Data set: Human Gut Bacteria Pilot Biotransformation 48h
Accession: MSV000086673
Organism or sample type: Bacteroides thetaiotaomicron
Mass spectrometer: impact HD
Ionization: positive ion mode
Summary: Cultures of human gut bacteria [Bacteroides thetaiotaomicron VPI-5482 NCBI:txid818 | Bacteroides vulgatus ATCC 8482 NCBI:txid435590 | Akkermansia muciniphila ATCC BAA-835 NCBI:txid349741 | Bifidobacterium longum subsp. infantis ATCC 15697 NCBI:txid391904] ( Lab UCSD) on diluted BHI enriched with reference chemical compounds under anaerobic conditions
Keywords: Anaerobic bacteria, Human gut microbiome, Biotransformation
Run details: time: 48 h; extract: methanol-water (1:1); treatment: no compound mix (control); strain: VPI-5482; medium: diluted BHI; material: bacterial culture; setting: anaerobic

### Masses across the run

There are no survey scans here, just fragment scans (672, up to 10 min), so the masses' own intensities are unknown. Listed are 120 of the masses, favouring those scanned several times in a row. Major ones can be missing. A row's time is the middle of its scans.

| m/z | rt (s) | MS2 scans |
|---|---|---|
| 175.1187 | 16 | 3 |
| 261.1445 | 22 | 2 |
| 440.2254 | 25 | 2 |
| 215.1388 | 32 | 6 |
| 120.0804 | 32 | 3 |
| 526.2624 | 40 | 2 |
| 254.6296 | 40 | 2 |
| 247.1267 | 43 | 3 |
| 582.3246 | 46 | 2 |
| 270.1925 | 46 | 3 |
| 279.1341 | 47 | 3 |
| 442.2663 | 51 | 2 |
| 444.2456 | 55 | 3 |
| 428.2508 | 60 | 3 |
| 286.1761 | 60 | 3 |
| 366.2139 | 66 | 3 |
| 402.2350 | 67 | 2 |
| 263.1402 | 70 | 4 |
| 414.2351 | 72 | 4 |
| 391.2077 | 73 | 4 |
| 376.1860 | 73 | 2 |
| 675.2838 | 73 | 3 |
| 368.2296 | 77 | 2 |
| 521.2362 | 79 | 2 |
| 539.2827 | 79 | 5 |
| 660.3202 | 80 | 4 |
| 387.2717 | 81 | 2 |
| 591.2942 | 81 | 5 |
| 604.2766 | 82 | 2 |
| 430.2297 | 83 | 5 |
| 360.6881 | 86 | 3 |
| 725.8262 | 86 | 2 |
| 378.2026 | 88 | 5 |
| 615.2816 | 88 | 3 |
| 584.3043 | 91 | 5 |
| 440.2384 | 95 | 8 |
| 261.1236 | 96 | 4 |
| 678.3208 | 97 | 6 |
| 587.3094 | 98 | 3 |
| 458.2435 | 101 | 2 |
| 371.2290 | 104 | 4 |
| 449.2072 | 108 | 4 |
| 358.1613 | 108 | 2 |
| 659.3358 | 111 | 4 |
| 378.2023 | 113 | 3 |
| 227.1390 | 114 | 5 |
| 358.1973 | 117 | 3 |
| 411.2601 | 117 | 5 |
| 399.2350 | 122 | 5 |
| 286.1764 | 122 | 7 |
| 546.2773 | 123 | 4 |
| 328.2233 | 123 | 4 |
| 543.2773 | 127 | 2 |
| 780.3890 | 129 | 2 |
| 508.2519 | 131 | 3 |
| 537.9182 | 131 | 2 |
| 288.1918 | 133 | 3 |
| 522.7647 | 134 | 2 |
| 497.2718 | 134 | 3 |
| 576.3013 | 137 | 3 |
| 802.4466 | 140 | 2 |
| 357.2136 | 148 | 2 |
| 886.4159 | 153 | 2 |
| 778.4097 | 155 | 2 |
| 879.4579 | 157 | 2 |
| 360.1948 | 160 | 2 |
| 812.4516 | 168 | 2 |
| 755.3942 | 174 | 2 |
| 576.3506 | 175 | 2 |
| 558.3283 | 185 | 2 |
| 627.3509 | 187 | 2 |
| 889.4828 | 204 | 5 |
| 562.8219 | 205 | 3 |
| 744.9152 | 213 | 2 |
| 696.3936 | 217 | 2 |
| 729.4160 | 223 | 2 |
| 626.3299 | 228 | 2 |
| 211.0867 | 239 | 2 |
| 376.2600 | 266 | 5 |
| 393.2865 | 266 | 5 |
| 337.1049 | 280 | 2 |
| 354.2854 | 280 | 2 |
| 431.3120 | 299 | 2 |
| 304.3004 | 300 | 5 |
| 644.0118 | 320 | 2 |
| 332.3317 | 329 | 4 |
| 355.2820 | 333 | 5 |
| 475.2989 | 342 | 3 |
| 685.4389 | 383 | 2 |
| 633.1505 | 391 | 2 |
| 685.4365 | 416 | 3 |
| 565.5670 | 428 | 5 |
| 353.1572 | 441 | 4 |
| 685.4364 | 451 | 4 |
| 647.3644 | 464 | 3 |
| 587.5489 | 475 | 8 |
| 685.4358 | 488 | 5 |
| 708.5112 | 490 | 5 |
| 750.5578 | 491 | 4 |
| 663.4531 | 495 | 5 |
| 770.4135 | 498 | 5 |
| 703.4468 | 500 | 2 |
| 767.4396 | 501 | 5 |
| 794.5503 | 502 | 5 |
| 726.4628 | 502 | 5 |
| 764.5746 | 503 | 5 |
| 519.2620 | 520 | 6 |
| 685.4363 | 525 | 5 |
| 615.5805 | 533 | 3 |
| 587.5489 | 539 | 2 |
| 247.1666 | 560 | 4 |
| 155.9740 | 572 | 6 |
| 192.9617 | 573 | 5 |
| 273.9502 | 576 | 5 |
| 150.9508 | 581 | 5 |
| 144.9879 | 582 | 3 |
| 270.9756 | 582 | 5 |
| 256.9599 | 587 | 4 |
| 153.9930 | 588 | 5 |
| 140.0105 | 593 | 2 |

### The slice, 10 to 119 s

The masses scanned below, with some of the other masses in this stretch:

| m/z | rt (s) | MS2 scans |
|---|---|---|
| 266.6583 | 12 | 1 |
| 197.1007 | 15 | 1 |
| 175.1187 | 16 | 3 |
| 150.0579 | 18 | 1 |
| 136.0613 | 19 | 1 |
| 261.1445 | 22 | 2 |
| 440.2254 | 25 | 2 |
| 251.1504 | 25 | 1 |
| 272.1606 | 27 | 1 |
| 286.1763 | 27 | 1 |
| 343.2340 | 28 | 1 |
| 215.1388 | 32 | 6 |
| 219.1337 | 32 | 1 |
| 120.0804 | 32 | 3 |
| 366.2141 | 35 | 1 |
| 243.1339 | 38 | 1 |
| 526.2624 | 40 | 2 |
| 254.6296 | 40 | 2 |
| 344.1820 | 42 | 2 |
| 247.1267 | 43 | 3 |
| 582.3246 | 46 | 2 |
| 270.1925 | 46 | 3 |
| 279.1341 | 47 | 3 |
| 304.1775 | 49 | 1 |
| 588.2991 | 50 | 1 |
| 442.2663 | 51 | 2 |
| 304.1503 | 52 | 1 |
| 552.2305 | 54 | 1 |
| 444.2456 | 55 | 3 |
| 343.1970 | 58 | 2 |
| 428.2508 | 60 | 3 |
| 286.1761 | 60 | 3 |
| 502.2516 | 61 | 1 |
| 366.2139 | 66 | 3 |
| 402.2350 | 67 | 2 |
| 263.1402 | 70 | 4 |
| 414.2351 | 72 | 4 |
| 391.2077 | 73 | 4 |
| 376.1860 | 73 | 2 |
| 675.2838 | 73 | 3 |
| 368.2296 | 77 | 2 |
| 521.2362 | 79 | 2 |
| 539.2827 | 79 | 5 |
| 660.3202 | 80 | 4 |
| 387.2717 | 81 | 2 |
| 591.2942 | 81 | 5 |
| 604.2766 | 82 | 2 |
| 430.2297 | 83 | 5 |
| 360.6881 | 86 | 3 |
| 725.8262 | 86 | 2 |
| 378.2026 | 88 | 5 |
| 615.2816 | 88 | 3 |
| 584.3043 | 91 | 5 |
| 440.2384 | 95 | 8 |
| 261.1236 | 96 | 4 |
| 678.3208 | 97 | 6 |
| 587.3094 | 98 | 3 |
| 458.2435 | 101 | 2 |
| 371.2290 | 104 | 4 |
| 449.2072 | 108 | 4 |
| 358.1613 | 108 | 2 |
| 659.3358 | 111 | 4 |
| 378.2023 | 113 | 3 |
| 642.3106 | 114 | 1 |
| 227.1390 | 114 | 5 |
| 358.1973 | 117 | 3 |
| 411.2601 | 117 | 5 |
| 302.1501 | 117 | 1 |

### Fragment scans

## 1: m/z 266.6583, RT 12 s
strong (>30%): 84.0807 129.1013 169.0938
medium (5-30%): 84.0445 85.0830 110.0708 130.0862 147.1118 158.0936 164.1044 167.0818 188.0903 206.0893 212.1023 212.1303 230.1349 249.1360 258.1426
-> No confident match or formula.

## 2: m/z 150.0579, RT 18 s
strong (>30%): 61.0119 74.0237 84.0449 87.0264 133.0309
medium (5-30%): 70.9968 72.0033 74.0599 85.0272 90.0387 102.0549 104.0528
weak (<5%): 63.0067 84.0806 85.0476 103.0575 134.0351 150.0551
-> Ion formula C5H12NO2S+; adduct and structure open.
Assigned peaks:
- m/z 133.0309 C5H9O2S+ loss of NH3
- m/z 104.0528 C4H10NS+ loss of CH2O2
- m/z 102.0549 C4H8NO2+ loss of CH4S
- m/z 87.0264 C4H7S+ loss of CH5NO2
- m/z 84.0806 C5H10N+ loss of H2O2S
- m/z 84.0449 C4H6NO+
- m/z 74.0599 C3H8NO+ loss of C2H4OS
- m/z 74.0237 C2H4NO2+ loss of C3H8S

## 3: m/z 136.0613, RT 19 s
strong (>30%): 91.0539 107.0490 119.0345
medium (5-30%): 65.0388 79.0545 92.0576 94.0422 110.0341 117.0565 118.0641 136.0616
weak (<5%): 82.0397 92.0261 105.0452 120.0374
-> Best ion formula, uncertain: C5H6N5+. This spectrum alone may not be enough to confirm it.

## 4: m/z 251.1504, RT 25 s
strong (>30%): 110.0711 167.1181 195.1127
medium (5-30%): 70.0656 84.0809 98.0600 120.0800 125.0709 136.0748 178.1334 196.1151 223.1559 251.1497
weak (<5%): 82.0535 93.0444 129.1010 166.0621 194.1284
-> Ion formula C12H19N4O2+; adduct and structure open.
Assigned peaks:
- m/z 251.1497 C12H19N4O2+ precursor
- m/z 223.1559 C11H19N4O+ loss of CO
- m/z 195.1127 C10H15N2O2+ loss of C2H4N2
- m/z 194.1284 C10H16N3O+ loss of C2H3NO
- m/z 178.1334 C10H16N3+ loss of C2H3NO2
- m/z 167.1181 C9H15N2O+ loss of C3H4N2O
- m/z 136.0748 C8H10NO+
- m/z 129.1010 C6H13N2O+
- m/z 125.0709 C6H9N2O+
- m/z 120.0800 C8H10N+
- m/z 110.0711 C5H8N3+
- m/z 98.0600 C5H8NO+
- m/z 93.0444 C5H5N2+
- m/z 84.0809 C5H10N+
- m/z 70.0656 C4H8N+

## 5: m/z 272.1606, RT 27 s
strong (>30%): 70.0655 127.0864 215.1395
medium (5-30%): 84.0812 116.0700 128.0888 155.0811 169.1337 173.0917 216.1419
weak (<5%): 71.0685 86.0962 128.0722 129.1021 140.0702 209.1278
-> [M+H]+ of C12H21N3O4; a weak lead is Gly-Pro-Val, CC(C)C(NC(=O)C1CCCN1C(=O)CN)C(=O)O or something close to it.
Assigned peaks:
- m/z 215.1395 C10H19N2O3+ loss of C2H3NO
- m/z 173.0917 C7H13N2O3+ loss of C5H9NO
- m/z 169.1337 C9H17N2O+
- m/z 155.0811 C7H11N2O2+
- m/z 127.0864 C6H11N2O+
- m/z 116.0700 C5H10NO2+
- m/z 84.0812 C5H10N+
- m/z 70.0655 C4H8N+

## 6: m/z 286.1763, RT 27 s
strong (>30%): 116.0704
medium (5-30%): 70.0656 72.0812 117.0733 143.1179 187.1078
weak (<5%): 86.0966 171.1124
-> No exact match. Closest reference: Leucylproline, CC(C)CC(N)C(=O)N1CCCC1C(=O)O ([M+H]+ 229.1547), shifted by +57.0215 (+C2H3NO). That gives C13H23N3O4 ([M+H]+). The scaffold is a hypothesis.
Assigned peaks:
- m/z 187.1078 C8H15N2O3+ loss of C5H9NO
- m/z 143.1179 C7H15N2O+
- m/z 116.0704 C5H10NO2+
- m/z 86.0966 C5H12N+
- m/z 72.0812 C4H10N+
- m/z 70.0656 C4H8N+

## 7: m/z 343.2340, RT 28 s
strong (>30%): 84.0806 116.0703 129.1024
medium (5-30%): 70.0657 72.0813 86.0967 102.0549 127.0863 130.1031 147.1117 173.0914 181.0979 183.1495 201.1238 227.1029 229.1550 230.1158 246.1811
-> [M+H]+ of C16H30N4O4; a weak lead is Lys-Val-Pro, CC(C)C(NC(=O)C(N)CCCCN)C(=O)N1CCCC1C(=O)O or something close to it.
Assigned peaks:
- m/z 246.1811 C11H24N3O3+ loss of C5H7NO
- m/z 229.1550 C11H21N2O3+
- m/z 227.1029 C10H15N2O4+
- m/z 201.1238 C9H17N2O3+
- m/z 183.1495 C10H19N2O+
- m/z 173.0914 C7H13N2O3+
- m/z 147.1117 C6H15N2O2+
- m/z 129.1024 C6H13N2O+
- m/z 127.0863 C6H11N2O+
- m/z 116.0703 C5H10NO2+
- m/z 102.0549 C4H8NO2+
- m/z 86.0967 C5H12N+
- m/z 84.0806 C5H10N+
- m/z 72.0813 C4H10N+
- m/z 70.0657 C4H8N+

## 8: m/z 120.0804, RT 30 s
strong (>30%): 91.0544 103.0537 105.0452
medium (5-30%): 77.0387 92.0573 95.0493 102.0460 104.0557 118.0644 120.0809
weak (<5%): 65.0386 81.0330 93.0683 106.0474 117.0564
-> Ion formula C8H10N+; adduct and structure open.
Assigned peaks:
- m/z 120.0809 C8H10N+ precursor
- m/z 103.0537 C8H7+ loss of NH3
- m/z 91.0544 C7H7+ loss of CH3N
- m/z 77.0387 C6H5+ loss of C2H5N

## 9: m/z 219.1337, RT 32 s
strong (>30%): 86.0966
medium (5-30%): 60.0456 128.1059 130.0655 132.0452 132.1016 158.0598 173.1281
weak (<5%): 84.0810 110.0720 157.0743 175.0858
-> C9H19N2O4+; most likely C9H18N2O4 as [M+H]+. No structure assigned. Likely class: Carboxylic acids and derivatives.
Assigned peaks:
- m/z 173.1281 C8H17N2O2+ loss of CH2O2
- m/z 132.1016 C6H14NO2+ loss of C3H5NO2
- m/z 130.0655 C9H8N+
- m/z 128.1059 C7H14NO+ loss of C2H5NO3
- m/z 86.0966 C5H12N+

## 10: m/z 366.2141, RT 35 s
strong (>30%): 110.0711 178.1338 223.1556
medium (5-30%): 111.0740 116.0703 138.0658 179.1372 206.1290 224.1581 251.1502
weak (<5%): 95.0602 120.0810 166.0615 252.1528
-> C17H28N5O4+; most likely C17H27N5O4 as [M+H]+. No structure assigned. Likely class: Carboxylic acids and derivatives.
Assigned peaks:
- m/z 251.1502 C12H19N4O2+
- m/z 223.1556 C11H19N4O+
- m/z 206.1290 C11H16N3O+
- m/z 178.1338 C10H16N3+
- m/z 138.0658 C6H8N3O+
- m/z 116.0703 C5H10NO2+
- m/z 110.0711 C5H8N3+
Structure candidates for C17H27N5O4 [M+H]+, most likely first:
- CC(C)CC(NC(=O)C(N)Cc1cnc[nH]1)C(=O)N1CCCC1C(=O)O: 0.44
- CCC(C)C(NC(=O)C(N)Cc1cnc[nH]1)C(=O)N1CCCC1C(=O)O: 0.16
- other: 0.40

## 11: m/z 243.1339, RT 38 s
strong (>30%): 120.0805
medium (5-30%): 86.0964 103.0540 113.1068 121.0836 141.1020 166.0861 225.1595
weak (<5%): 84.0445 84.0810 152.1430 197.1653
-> Ion formula C11H19N2O4+; adduct and structure open.
Assigned peaks:
- m/z 166.0861 C9H12NO2+ loss of C2H7NO2
- m/z 141.1020 C7H13N2O+
- m/z 120.0805 C8H10N+
- m/z 113.1068 C6H13N2+
- m/z 103.0540 C8H7+
- m/z 86.0964 C5H12N+
- m/z 84.0445 C4H6NO+

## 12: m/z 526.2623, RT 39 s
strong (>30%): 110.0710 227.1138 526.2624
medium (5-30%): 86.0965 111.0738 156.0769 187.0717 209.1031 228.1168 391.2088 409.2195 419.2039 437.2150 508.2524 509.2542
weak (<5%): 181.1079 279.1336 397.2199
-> C22H36N7O8+; most likely C22H35N7O8 as [M+H]+. No structure assigned. Likely class: Polypeptides.
Assigned peaks:
- m/z 526.2624 C22H36N7O8+ precursor
- m/z 508.2524 C22H34N7O7+ loss of H2O
- m/z 419.2039 C19H27N6O5+
- m/z 409.2195 C18H29N6O5+
- m/z 397.2199 C17H29N6O5+
- m/z 227.1138 C9H15N4O3+
- m/z 209.1031 C9H13N4O2+
- m/z 181.1079 C8H13N4O+
- m/z 156.0769 C6H10N3O2+
- m/z 110.0710 C5H8N3+
- m/z 86.0965 C5H12N+
Structure candidates for C22H35N7O8 [M+H]+, most likely first:
- CCC(C)C(NC(=O)CNC(=O)C(N)CCC(=O)O)C(=O)NC(Cc1cnc[nH]1)C(=O)NC(C)C(=O)O (in silico): 0.14
- CC(C)CC(NC(=O)CNC(=O)C(N)CCC(=O)O)C(=O)NC(Cc1cnc[nH]1)C(=O)NC(C)C(=O)O: 0.08
- other: 0.78

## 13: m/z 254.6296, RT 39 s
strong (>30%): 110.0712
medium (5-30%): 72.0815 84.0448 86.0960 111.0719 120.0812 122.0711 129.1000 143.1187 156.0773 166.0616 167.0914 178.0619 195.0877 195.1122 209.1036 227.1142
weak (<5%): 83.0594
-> No annotation.

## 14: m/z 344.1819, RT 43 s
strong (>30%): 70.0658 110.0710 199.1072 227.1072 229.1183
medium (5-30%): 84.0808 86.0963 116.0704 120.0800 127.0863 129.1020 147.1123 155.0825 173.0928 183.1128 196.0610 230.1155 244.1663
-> C15H26N3O6+; most likely C15H25N3O6 as [M+H]+. No structure assigned.
Assigned peaks:
- m/z 229.1183 C10H17N2O4+
- m/z 199.1072 C9H15N2O3+
- m/z 196.0610 C9H10NO4+
- m/z 183.1128 C9H15N2O2+
- m/z 147.1123 C6H15N2O2+
- m/z 129.1020 C6H13N2O+
- m/z 127.0863 C6H11N2O+
- m/z 120.0800 C8H10N+
- m/z 116.0704 C5H10NO2+
- m/z 110.0710 C5H8N3+
- m/z 86.0963 C5H12N+
- m/z 84.0808 C5H10N+
- m/z 70.0658 C4H8N+
Structure candidates for C15H25N3O6 [M+H]+, most likely first:
- Pro-Glu-Val, CC(C)C(NC(=O)C(CCC(=O)O)NC(=O)C1CCCN1)C(=O)O: 0.19
- other: 0.81

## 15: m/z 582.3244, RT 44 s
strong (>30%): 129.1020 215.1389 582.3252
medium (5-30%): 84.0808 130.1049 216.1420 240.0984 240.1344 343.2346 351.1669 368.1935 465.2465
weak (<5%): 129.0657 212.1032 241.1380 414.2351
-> C26H44N7O8+; most likely C26H43N7O8 as [M+H]+. No structure assigned.
Assigned peaks:
- m/z 582.3252 C26H44N7O8+ precursor
- m/z 414.2351 C18H32N5O6+
- m/z 240.1344 C11H18N3O3+
- m/z 215.1389 C10H19N2O3+
- m/z 129.1020 C6H13N2O+
- m/z 129.0657 C5H9N2O2+
- m/z 84.0808 C5H10N+

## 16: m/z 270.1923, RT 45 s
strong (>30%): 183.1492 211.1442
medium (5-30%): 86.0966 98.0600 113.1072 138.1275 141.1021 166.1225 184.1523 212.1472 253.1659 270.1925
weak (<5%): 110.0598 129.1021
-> C12H24N5O2+; most likely C12H23N5O2 as [M+H]+. No structure assigned.
Assigned peaks:
- m/z 270.1925 C12H24N5O2+ precursor
- m/z 253.1659 C12H21N4O2+ loss of NH3
- m/z 211.1442 C11H19N2O2+ loss of CH5N3
- m/z 183.1492 C10H19N2O+ loss of C2H5N3O
- m/z 166.1225 C10H16NO+
- m/z 141.1021 C7H13N2O+
- m/z 138.1275 C9H16N+
- m/z 113.1072 C6H13N2+
- m/z 98.0600 C5H8NO+
- m/z 86.0966 C5H12N+
Structure candidates for C12H23N5O2 [M+H]+, most likely first:
- cyclo(L-Leu-Arg), CC(C)CC1NC(=O)C(CCCNC(=N)N)NC1=O: 0.44
- CCC(C)C1NC(=O)C(CCCNC(=N)N)NC1=O (in silico): 0.07
- other: 0.49

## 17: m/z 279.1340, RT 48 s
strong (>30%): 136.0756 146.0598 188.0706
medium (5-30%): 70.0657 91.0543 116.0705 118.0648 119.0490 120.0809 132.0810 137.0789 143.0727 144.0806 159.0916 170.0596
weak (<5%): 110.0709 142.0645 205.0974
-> C14H19N2O4+; most likely C14H18N2O4 as [M+H]+. No structure assigned.
Assigned peaks:
- m/z 205.0974 C11H13N2O2+ loss of C3H6O2
- m/z 188.0706 C11H10NO2+ loss of C3H9NO2
- m/z 170.0596 C11H8NO+
- m/z 159.0916 C10H11N2+
- m/z 146.0598 C9H8NO+
- m/z 144.0806 C10H10N+
- m/z 142.0645 C10H8N+
- m/z 136.0756 C8H10NO+
- m/z 132.0810 C9H10N+
- m/z 120.0809 C8H10N+
- m/z 119.0490 C8H7O+
- m/z 118.0648 C8H8N+
- m/z 116.0705 C5H10NO2+
- m/z 91.0543 C7H7+
- m/z 70.0657 C4H8N+

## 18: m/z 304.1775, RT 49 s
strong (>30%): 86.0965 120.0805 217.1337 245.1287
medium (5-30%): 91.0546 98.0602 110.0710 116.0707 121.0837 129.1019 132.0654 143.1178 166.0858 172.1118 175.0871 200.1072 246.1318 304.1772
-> [M+H]+ of C15H21N5O2; probably N=C(N)NCCCC1NC(=O)C(Cc2ccccc2)NC1=O or a near isomer. Likely class: Carboxylic acids and derivatives.
Assigned peaks:
- m/z 304.1772 C15H22N5O2+ precursor
- m/z 245.1287 C14H17N2O2+ loss of CH5N3
- m/z 217.1337 C13H17N2O+ loss of C2H5N3O
- m/z 200.1072 C13H14NO+
- m/z 175.0871 C10H11N2O+
- m/z 172.1118 C12H14N+
- m/z 166.0858 C9H12NO2+
- m/z 143.1178 C7H15N2O+
- m/z 129.1019 C6H13N2O+
- m/z 120.0805 C8H10N+
- m/z 116.0707 C5H10NO2+
- m/z 110.0710 C5H8N3+
- m/z 98.0602 C5H8NO+
- m/z 91.0546 C7H7+
- m/z 86.0965 C5H12N+

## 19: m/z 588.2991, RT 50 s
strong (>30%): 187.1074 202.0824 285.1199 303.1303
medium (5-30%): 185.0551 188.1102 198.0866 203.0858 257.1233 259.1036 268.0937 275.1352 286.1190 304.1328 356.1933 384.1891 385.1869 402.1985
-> C24H42N7O10+; most likely C24H41N7O10 as [M+H]+. No structure assigned.
Assigned peaks:
- m/z 402.1985 C16H28N5O7+
- m/z 385.1869 C19H29O8+
- m/z 356.1933 C15H26N5O5+
- m/z 303.1303 C11H19N4O6+
- m/z 286.1190 C15H16N3O3+
- m/z 285.1199 C11H17N4O5+
- m/z 275.1352 C10H19N4O5+
- m/z 259.1036 C9H15N4O5+
- m/z 198.0866 C8H12N3O3+
- m/z 187.1074 C8H15N2O3+
- m/z 185.0551 C7H9N2O4+

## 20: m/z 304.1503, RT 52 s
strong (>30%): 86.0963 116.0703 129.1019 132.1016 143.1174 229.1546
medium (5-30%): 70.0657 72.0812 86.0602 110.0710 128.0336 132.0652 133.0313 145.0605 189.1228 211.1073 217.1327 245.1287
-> C12H22N3O6+; most likely C12H21N3O6 as [M+H]+. No structure assigned.
Assigned peaks:
- m/z 229.1546 C11H21N2O3+ loss of CHNO3
- m/z 211.1073 C10H15N2O3+ loss of C2H7NO3
- m/z 189.1228 C8H17N2O3+
- m/z 145.0605 C5H9N2O3+
- m/z 143.1174 C7H15N2O+
- m/z 132.1016 C6H14NO2+
- m/z 132.0652 C5H10NO3+
- m/z 129.1019 C6H13N2O+
- m/z 128.0336 C5H6NO3+
- m/z 116.0703 C5H10NO2+
- m/z 110.0710 C5H8N3+
- m/z 86.0963 C5H12N+
- m/z 86.0602 C4H8NO+
- m/z 72.0812 C4H10N+
- m/z 70.0657 C4H8N+
Structure candidates for C12H21N3O6 [M+H]+, most likely first:
- Asp-Gly-Ile, CCC(C)C(NC(=O)CNC(=O)C(N)CC(=O)O)C(=O)O: 0.15
- Gly-Asp-Ile, CCC(C)C(NC(=O)C(CC(=O)O)NC(=O)CN)C(=O)O: 0.11
- Asp-Gly-Leu, CC(C)CC(NC(=O)CNC(=O)C(N)CC(=O)O)C(=O)O: 0.09
- Ser-Thr-Pro, CC(O)C(NC(=O)C(N)CO)C(=O)N1CCCC1C(=O)O: 0.04
- other: 0.61

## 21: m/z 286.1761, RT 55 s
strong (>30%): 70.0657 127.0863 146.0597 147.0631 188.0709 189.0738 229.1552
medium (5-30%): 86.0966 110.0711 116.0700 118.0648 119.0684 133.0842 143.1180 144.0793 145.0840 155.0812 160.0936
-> [M+H]+ of C13H23N3O4; a weak lead is Gly-Pro-Ile, CCC(C)C(NC(=O)C1CCCN1C(=O)CN)C(=O)O or something close to it.
Assigned peaks:
- m/z 229.1552 C11H21N2O3+ loss of C2H3NO
- m/z 155.0812 C7H11N2O2+
- m/z 146.0597 C9H8NO+
- m/z 143.1180 C7H15N2O+
- m/z 127.0863 C6H11N2O+
- m/z 118.0648 C8H8N+
- m/z 116.0700 C5H10NO2+
- m/z 110.0711 C5H8N3+
- m/z 86.0966 C5H12N+
- m/z 70.0657 C4H8N+
Structure candidates for C13H23N3O4 [M+H]+, most likely first:
- Gly-Pro-Ile, CCC(C)C(NC(=O)C1CCCN1C(=O)CN)C(=O)O: 0.20
- other: 0.80

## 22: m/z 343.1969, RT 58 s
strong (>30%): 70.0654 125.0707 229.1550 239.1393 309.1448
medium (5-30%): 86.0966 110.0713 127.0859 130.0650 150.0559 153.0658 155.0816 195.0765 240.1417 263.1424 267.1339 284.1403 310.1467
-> C15H27N4O5+; most likely C15H26N4O5 as [M+H]+. No structure assigned.
Assigned peaks:
- m/z 267.1339 C13H19N2O4+ loss of C2H8N2O
- m/z 239.1393 C12H19N2O3+
- m/z 229.1550 C11H21N2O3+
- m/z 195.0765 C9H11N2O3+
- m/z 155.0816 C7H11N2O2+
- m/z 153.0658 C7H9N2O2+
- m/z 130.0650 C9H8N+
- m/z 127.0859 C6H11N2O+
- m/z 125.0707 C6H9N2O+
- m/z 110.0713 C5H8N3+
- m/z 86.0966 C5H12N+
- m/z 70.0654 C4H8N+

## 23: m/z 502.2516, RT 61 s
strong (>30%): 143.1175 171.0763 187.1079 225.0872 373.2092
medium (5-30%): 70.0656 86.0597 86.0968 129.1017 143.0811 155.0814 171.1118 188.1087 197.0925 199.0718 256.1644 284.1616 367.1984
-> Best ion formula, uncertain: C21H36N5O9+. This spectrum alone may not be enough to confirm it.
Assigned peaks:
- m/z 284.1616 C15H24O5+•
- m/z 256.1644 C12H22N3O3+
- m/z 225.0872 C10H13N2O4+
- m/z 199.0718 C8H11N2O4+
- m/z 197.0925 C9H13N2O3+
- m/z 187.1079 C8H15N2O3+
- m/z 171.1118 C8H15N2O2+
- m/z 171.0763 C7H11N2O3+
- m/z 155.0814 C7H11N2O2+
- m/z 143.1175 C7H15N2O+
- m/z 143.0811 C6H11N2O2+
- m/z 129.1017 C6H13N2O+
- m/z 86.0968 C5H12N+
- m/z 86.0597 C4H8NO+
- m/z 70.0656 C4H8N+

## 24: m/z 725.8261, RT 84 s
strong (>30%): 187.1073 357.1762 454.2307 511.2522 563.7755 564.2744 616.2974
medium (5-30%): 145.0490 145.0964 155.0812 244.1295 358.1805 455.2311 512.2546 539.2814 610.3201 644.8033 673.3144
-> Low-mass fragments fit 145.0964 C6H13N2O2+.

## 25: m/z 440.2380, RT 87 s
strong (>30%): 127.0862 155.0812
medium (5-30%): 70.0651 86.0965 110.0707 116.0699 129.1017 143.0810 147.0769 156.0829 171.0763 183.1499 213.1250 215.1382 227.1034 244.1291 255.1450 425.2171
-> Formula candidates: C21H34N3O7+, score 0.11. Low-mass fragments fit 143.0810 C6H11N2O2+, 116.0699 C5H10NO2+, 110.0707 C5H8N3+, 86.0965 C5H12N+, 70.0651 C4H8N+. Commonly read as 110.0707 (histidine immonium), though other structures fit.

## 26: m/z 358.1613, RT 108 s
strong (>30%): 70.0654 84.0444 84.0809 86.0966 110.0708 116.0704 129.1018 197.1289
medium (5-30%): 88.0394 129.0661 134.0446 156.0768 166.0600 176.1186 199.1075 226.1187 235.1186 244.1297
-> C15H24N3O7+; most likely C15H23N3O7 as [M+H]+. No structure assigned. This scan alone may not settle the call.
Assigned peaks:
- m/z 244.1297 C10H18N3O4+
- m/z 235.1186 C13H17NO3+•
- m/z 226.1187 C10H16N3O3+
- m/z 199.1075 C9H15N2O3+
- m/z 197.1289 C10H17N2O2+
- m/z 176.1186 C10H14N3+
- m/z 166.0600 C7H8N3O2+
- m/z 156.0768 C6H10N3O2+
- m/z 134.0446 C4H8NO4+
- m/z 129.1018 C6H13N2O+
- m/z 129.0661 C5H9N2O2+
- m/z 116.0704 C5H10NO2+
- m/z 110.0708 C5H8N3+
- m/z 88.0394 C3H6NO2+
- m/z 86.0966 C5H12N+
- m/z 84.0809 C5H10N+
- m/z 84.0444 C4H6NO+
- m/z 70.0654 C4H8N+

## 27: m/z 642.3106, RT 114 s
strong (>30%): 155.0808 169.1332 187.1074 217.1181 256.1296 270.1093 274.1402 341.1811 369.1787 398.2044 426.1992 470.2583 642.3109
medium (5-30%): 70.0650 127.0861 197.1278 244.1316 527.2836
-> C27H44N7O11+; most likely C27H43N7O11 as [M+H]+. No structure assigned.
Assigned peaks:
- m/z 642.3109 C27H44N7O11+ precursor
- m/z 197.1278 C10H17N2O2+
- m/z 187.1074 C8H15N2O3+
- m/z 169.1332 C9H17N2O+
- m/z 155.0808 C7H11N2O2+
- m/z 127.0861 C6H11N2O+
- m/z 70.0650 C4H8N+

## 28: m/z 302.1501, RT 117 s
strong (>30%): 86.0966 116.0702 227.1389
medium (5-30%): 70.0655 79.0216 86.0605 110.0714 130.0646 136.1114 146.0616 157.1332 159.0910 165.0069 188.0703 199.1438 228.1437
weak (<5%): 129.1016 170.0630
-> Formula candidates: C16H20N3O3+, score 0.67. Top candidate: [M+H]+ of C16H19N3O3. If C16H20N3O3+: fragments: 188.0703 C11H10NO2+, 159.0910 C10H11N2+, 136.1114 C9H14N+, 130.0646 C9H8N+, 129.1016 C6H13N2O+, 116.0702 C5H10NO2+, 110.0714 C5H8N3+, 86.0966 C5H12N+, 86.0605 C4H8NO+, 70.0655 C4H8N+.

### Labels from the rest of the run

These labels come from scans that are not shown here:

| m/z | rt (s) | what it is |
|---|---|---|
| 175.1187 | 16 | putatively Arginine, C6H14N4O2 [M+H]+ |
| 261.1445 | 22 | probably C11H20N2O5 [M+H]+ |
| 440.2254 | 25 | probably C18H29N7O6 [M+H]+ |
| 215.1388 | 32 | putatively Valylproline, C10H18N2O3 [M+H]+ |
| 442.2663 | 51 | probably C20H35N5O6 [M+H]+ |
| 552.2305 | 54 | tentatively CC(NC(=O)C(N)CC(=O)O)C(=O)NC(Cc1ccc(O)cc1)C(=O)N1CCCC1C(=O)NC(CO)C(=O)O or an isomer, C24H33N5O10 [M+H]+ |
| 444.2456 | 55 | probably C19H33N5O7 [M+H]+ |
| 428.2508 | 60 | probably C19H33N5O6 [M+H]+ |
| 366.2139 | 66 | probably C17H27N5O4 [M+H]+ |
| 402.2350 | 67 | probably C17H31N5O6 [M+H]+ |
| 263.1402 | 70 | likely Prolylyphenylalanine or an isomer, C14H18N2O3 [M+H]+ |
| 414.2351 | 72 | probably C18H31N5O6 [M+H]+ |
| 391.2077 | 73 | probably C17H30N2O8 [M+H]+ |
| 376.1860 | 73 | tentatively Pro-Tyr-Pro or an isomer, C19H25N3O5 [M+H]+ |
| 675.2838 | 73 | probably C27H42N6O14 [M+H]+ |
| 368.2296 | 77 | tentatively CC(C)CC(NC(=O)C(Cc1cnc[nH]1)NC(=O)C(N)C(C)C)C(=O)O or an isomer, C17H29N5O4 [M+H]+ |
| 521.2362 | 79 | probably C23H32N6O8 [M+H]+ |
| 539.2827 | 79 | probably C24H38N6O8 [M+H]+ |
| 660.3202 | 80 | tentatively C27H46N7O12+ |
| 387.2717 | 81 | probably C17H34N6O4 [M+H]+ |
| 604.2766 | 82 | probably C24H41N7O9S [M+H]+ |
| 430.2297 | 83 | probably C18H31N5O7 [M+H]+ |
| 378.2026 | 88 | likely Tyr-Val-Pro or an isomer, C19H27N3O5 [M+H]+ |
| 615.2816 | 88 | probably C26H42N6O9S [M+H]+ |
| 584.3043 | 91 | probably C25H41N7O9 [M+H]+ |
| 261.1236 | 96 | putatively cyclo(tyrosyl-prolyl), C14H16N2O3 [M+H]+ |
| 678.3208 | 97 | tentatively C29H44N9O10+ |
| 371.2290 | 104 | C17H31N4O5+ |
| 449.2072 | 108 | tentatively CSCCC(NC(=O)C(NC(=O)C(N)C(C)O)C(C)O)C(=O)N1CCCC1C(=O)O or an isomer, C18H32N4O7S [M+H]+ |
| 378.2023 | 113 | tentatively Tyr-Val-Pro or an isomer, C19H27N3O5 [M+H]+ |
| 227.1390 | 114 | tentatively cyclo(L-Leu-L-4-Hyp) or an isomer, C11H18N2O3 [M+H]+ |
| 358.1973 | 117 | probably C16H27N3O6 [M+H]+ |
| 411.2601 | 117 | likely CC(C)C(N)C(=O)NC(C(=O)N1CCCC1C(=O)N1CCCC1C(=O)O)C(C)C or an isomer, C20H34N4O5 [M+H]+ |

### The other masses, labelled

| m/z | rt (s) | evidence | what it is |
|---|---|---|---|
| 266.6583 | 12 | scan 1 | no label |
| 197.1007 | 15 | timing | probably [M+Na]+ of the molecule that gives 175.1187 (putatively Arginine) |
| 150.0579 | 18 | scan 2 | C5H12NO2S+ |
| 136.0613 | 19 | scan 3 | tentatively C5H6N5+ |
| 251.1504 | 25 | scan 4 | C12H19N4O2+ |
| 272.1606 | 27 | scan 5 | tentatively Gly-Pro-Val or an isomer, C12H21N3O4 [M+H]+ |
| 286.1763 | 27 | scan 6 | probably C13H23N3O4 [M+H]+ |
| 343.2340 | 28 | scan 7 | tentatively Lys-Val-Pro or an isomer, C16H30N4O4 [M+H]+ |
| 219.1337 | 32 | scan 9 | probably C9H18N2O4 [M+H]+ |
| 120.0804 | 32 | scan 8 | C8H10N+ |
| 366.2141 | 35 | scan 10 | probably C17H27N5O4 [M+H]+ |
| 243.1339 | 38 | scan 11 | C11H19N2O4+ |
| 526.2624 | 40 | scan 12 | probably C22H35N7O8 [M+H]+ |
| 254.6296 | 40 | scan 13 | no label |
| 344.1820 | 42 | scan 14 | probably C15H25N3O6 [M+H]+ |
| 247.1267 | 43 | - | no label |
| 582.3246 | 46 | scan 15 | probably C26H43N7O8 [M+H]+ |
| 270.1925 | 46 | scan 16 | probably C12H23N5O2 [M+H]+ |
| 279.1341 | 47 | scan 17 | probably C14H18N2O4 [M+H]+ |
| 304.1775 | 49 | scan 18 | likely N=C(N)NCCCC1NC(=O)C(Cc2ccccc2)NC1=O or an isomer, C15H21N5O2 [M+H]+ |
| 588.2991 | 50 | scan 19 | probably C24H41N7O10 [M+H]+ |
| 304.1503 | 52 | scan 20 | probably C12H21N3O6 [M+H]+ |
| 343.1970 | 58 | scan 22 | probably C15H26N4O5 [M+H]+ |
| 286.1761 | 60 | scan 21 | tentatively Gly-Pro-Ile or an isomer, C13H23N3O4 [M+H]+ |
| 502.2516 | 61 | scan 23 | tentatively C21H36N5O9+ |
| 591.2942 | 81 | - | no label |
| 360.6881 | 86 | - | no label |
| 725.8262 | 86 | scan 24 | no label |
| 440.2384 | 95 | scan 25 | no label |
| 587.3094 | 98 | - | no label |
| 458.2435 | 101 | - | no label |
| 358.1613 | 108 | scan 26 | probably C15H23N3O7 [M+H]+ |
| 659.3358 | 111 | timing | probably [M+NH4]+ of the molecule that gives 642.3106 (C27H43N7O11) |
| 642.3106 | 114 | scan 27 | probably C27H43N7O11 [M+H]+ |
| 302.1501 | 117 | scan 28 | no label |

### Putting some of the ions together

- At 16 s, 2 masses probably come from one molecule, putatively Arginine (C6H14N4O2): 175.1187 [M+H]+ and 197.1007 [M+Na]+.
- At 114 s, 2 masses probably come from one molecule, C27H43N7O11: 642.3106 [M+H]+ and 659.3358 [M+NH4]+.